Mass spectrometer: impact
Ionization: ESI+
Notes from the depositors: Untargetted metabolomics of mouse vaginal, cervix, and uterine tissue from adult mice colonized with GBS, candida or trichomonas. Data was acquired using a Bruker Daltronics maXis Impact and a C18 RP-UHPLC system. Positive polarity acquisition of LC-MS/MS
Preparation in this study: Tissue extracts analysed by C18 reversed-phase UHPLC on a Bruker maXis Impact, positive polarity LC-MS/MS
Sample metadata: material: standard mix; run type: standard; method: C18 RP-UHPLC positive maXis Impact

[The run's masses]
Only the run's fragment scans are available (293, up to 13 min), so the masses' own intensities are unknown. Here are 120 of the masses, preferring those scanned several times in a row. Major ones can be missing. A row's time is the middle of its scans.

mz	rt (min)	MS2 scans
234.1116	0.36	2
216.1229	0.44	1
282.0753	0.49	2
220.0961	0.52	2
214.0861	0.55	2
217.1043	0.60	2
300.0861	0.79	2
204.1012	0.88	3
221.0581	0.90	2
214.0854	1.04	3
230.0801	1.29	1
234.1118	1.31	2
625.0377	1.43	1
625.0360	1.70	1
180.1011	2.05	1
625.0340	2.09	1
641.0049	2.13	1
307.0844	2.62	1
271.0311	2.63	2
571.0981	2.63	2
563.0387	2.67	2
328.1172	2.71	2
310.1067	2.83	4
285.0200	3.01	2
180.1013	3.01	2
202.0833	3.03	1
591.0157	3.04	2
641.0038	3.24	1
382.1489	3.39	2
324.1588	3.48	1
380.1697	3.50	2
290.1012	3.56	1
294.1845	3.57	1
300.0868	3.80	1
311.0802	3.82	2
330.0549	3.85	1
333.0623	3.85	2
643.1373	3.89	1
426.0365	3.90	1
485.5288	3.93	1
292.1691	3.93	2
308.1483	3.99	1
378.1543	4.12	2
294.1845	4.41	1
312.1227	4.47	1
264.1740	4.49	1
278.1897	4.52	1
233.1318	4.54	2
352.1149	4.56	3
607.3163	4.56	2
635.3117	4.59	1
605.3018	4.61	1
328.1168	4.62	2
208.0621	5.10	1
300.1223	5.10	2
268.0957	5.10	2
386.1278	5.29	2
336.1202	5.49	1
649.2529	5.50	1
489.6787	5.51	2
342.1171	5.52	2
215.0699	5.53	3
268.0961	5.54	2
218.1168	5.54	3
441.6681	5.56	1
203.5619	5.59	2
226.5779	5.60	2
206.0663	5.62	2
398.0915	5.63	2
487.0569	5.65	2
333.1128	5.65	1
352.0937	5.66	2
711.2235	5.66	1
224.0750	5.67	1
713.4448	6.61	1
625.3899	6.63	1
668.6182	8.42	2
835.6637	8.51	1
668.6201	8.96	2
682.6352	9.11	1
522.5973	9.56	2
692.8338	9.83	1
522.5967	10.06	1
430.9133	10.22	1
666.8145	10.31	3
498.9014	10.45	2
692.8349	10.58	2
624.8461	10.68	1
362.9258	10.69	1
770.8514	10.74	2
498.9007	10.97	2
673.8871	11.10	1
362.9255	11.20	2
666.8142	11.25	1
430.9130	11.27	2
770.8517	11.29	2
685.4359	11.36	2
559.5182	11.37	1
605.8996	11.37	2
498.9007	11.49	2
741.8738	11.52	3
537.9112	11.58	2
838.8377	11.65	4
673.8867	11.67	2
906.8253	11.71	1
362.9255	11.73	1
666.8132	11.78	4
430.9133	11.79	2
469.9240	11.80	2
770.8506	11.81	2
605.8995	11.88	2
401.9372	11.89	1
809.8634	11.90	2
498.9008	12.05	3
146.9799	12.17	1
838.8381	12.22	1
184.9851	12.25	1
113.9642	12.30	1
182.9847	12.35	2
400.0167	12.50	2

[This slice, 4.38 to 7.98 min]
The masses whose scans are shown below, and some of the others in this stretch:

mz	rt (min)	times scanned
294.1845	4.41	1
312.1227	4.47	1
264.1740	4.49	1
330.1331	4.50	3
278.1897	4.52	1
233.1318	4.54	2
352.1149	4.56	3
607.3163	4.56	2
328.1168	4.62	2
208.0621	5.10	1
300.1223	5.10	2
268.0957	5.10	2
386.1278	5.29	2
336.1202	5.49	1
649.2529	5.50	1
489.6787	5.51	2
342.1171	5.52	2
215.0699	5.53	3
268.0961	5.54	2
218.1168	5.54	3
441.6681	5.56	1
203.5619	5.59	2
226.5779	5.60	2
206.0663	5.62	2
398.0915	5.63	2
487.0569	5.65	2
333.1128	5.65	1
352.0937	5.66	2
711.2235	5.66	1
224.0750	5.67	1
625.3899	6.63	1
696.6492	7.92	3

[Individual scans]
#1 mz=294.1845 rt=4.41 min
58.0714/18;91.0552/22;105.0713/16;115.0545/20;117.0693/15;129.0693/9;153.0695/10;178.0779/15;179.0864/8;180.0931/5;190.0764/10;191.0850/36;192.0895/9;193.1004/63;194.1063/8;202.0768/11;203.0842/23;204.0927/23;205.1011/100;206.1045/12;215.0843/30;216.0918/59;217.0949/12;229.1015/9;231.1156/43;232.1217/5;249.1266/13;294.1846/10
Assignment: Composition C20H24NO+; not identified further. Likely class: Dibenzocycloheptenes.
Peak assignments: 91.0552 C7H7+ | 115.0545 C9H7+ (C11H17NO lost) | 117.0693 C9H9+ (C11H15NO lost) | 129.0693 C10H9+ (C10H15NO lost) | 153.0695 C12H9+ (C8H15NO lost) | 178.0779 C14H10+• | 179.0864 C14H11+ (C6H13NO lost) | 191.0850 C15H11+ (C5H13NO lost) | 193.1004 C15H13+ (C5H11NO lost) | 204.0927 C16H12+• | 205.1011 C16H13+ (C4H11NO lost) | 231.1156 C18H15+ | 249.1266 C18H17O+ (C2H7N lost) | 294.1846 C20H24NO+ (precursor)

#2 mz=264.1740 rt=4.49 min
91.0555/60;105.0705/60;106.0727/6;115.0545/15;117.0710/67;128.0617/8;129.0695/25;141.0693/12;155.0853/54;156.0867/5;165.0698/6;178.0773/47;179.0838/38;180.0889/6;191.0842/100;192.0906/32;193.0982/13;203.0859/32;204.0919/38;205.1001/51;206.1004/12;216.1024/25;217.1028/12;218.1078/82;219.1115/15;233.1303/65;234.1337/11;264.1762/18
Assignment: Composition C19H22N+; not identified further. Likely class: Dibenzocycloheptenes.
Peak assignments: 91.0555 C7H7+ (C12H15N lost) | 105.0705 C8H9+ (C11H13N lost) | 115.0545 C9H7+ (C10H15N lost) | 117.0710 C9H9+ (C10H13N lost) | 129.0695 C10H9+ (C9H13N lost) | 141.0693 C11H9+ (C8H13N lost) | 155.0853 C12H11+ (C7H11N lost) | 165.0698 C13H9+ (C6H13N lost) | 178.0773 C14H10+• | 205.1001 C16H13+ (C3H9N lost) | 218.1078 C17H14+• | 264.1762 C19H22N+ (precursor)

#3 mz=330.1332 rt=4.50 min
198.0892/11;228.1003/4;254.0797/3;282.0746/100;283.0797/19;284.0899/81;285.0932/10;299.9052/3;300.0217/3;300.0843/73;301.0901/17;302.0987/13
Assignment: Composition C18H20NO5+; not identified further. This scan alone may not settle the call.

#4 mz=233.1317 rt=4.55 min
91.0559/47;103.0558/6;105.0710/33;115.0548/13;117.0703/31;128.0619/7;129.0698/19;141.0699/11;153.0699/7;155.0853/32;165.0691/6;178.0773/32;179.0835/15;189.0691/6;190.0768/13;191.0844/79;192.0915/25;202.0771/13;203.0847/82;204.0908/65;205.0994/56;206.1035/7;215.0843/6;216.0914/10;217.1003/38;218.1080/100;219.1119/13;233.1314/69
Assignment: Composition C18H17+; not identified further. Likely class: Dibenzocycloheptenes.
Peak assignments: 105.0710 C8H9+ (C10H8 lost) | 115.0548 C9H7+ (C9H10 lost) | 117.0703 C9H9+ (C9H8 lost) | 129.0698 C10H9+ (C8H8 lost) | 141.0699 C11H9+ (C7H8 lost) | 153.0699 C12H9+ (C6H8 lost) | 155.0853 C12H11+ (C6H6 lost) | 165.0691 C13H9+ (C5H8 lost) | 178.0773 C14H10+• | 189.0691 C15H9+ (C3H8 lost) | 190.0768 C15H10+• | 191.0844 C15H11+ (C3H6 lost) | 203.0847 C16H11+ (C2H6 lost) | 217.1003 C17H13+ (CH4 lost) | 218.1080 C17H14+• | 233.1314 C18H17+ (precursor)

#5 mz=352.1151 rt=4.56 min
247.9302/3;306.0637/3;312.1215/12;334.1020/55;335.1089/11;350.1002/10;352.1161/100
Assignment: Composition C18H19NNaO5+; not identified further. Another ion of the same compound would help confirm this.

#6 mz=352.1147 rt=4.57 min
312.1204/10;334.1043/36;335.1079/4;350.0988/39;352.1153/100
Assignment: C18H19NNaO5+; most likely C18H19NO5 as [M+Na]+. No structure assigned. Another ion of the same compound would help confirm this.
Peak assignments: 334.1043 C18H17NNaO4+ (H2O lost) | 352.1153 C18H19NNaO5+ (precursor)

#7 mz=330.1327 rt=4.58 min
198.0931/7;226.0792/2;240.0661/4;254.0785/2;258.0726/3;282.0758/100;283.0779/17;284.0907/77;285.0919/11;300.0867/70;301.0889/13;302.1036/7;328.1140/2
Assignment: Comes out with scan 6, and together they fit one molecule, C18H19NO5, as [M+Na]+ there and [M+H]+ here. The ion is then C18H20NO5+.
Peak assignments: 240.0661 C14H10NO3+ (C4H10O2 lost) | 282.0758 C16H12NO4+ | 284.0907 C16H14NO4+ (C2H6O lost) | 300.0867 C16H14NO5+ (C2H6 lost) | 302.1036 C16H16NO5+ (C2H4 lost)

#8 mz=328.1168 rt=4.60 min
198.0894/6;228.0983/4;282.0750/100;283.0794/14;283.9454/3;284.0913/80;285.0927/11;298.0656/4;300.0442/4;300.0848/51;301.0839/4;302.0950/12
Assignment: Ion formula probably C18H18NO5+. This scan alone may not settle the call.
Peak assignments: 282.0750 C16H12NO4+ (C2H6O lost) | 284.0913 C16H14NO4+ (C2H4O lost)

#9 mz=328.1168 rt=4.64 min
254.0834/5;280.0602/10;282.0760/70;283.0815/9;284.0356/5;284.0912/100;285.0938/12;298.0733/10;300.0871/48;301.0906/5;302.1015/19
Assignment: Ion formula probably C18H18NO5+. This scan alone may not settle the call.
Peak assignments: 254.0834 C15H12NO3+ (C3H6O2 lost) | 280.0602 C16H10NO4+ | 282.0760 C16H12NO4+ (C2H6O lost) | 284.0912 C16H14NO4+ (C2H4O lost) | 298.0733 C16H12NO5+ (C2H6 lost) | 300.0871 C16H14NO5+ (C2H4 lost) | 302.1015 C16H16NO5+ (C2H2 lost)

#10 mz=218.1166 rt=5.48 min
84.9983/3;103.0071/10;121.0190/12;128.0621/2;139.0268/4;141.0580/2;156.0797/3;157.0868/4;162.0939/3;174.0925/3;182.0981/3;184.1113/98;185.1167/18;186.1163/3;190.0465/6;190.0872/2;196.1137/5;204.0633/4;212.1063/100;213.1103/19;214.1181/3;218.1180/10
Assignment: Composition C13H16NO2+; not identified further. This scan alone may not settle the call. Much of the strong signal is not assigned to this ion.

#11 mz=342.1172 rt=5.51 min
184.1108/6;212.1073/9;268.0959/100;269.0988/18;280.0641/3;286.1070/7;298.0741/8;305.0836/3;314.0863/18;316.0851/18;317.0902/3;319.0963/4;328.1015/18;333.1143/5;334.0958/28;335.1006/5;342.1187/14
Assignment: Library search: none. Ranked ion formulas (unconfirmed): C19H20NO3S+, score 0.12; C15H20NO8+, score 0.08. Losses from the precursor: C2H4 to 314.0863.

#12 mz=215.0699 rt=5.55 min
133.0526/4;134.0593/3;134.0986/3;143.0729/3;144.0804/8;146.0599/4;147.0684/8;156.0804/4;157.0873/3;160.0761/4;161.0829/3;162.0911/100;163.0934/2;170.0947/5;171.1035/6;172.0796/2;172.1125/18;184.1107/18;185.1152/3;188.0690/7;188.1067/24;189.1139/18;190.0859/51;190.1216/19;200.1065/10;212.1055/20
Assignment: Probably not a sample metabolite as such: calcium adduct ion, CaC8H14N3Na+.

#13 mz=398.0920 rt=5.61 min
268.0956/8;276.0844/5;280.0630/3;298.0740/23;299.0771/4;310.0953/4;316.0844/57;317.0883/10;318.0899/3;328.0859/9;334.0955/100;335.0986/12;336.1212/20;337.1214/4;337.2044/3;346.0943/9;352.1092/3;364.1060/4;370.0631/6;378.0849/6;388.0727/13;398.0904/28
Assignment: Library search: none. Formula: undetermined.

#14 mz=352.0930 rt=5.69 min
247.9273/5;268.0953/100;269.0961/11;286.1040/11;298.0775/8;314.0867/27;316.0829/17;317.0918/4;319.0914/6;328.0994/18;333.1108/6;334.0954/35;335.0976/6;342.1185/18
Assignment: Likely Coumarin 314, CCOC(=O)c1cc2cc3c4c(c2oc1=O)CCCN4CCC3 (C18H19NO4, [M+K]+). Much of the strong signal is not assigned to this ion.

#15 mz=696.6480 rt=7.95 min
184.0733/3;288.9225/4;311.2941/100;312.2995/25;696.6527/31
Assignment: Ion formula probably C43H86NO5+.
Peak assignments: 311.2941 C20H39O2+ | 696.6527 C43H86NO5+ (precursor)
Structure candidates for C43H86NO5 [M]+, most likely first: 2-hydroxyethyl-methyl-bis(2-octadecanoyloxyethyl)azanium, CCCCCCCCCCCCCCCCCC(=O)OCC[N+](C)(CCO)CCOC(=O)CCCCCCCCCCCCCCCCC: 48% | something else: 52%

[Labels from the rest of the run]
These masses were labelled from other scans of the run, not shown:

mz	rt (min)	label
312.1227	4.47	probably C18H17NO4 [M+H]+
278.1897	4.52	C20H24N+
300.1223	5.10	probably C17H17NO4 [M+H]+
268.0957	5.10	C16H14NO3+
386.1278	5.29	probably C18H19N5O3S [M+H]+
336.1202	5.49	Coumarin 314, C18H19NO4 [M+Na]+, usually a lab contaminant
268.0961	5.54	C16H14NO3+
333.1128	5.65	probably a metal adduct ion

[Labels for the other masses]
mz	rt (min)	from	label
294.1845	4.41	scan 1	C20H24NO+
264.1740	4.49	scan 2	C19H22N+
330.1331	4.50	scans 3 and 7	probably C18H19NO5 [M+H]+
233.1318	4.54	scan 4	C18H17+
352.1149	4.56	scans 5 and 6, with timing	probably [M+Na]+ of the molecule that gives 330.1331 (C18H19NO5)
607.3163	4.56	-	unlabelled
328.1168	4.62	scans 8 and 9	tentatively C18H18NO5+
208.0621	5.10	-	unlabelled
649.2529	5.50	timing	probably [2M+Na]+ of the molecule that gives 336.1202 (Coumarin 314), usually a lab contaminant
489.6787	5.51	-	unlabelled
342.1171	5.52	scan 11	unlabelled
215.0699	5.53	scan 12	probably a calcium adduct ion
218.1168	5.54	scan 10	probably C13H16NO2+ (the spectrum may be mixed)
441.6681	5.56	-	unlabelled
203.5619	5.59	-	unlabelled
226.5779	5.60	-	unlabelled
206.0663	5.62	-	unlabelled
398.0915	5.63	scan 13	unlabelled
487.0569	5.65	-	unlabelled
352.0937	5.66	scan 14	likely Coumarin 314, C18H19NO4 [M+K]+ (the spectrum may be mixed), usually a lab contaminant
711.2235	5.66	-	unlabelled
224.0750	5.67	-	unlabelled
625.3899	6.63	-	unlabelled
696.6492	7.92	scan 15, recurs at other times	tentatively C43H86NO5+ (perhaps background, or a peak's tail)

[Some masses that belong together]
- At 4.50 min, 2 masses probably come from one molecule, C18H19NO5: 330.1331 [M+H]+ and 352.1149 [M+Na]+.
- At 5.49 min, 2 masses probably come from one molecule, Coumarin 314 (C18H19NO4), usually a lab contaminant: 336.1202 [M+Na]+ and 649.2529 [2M+Na]+.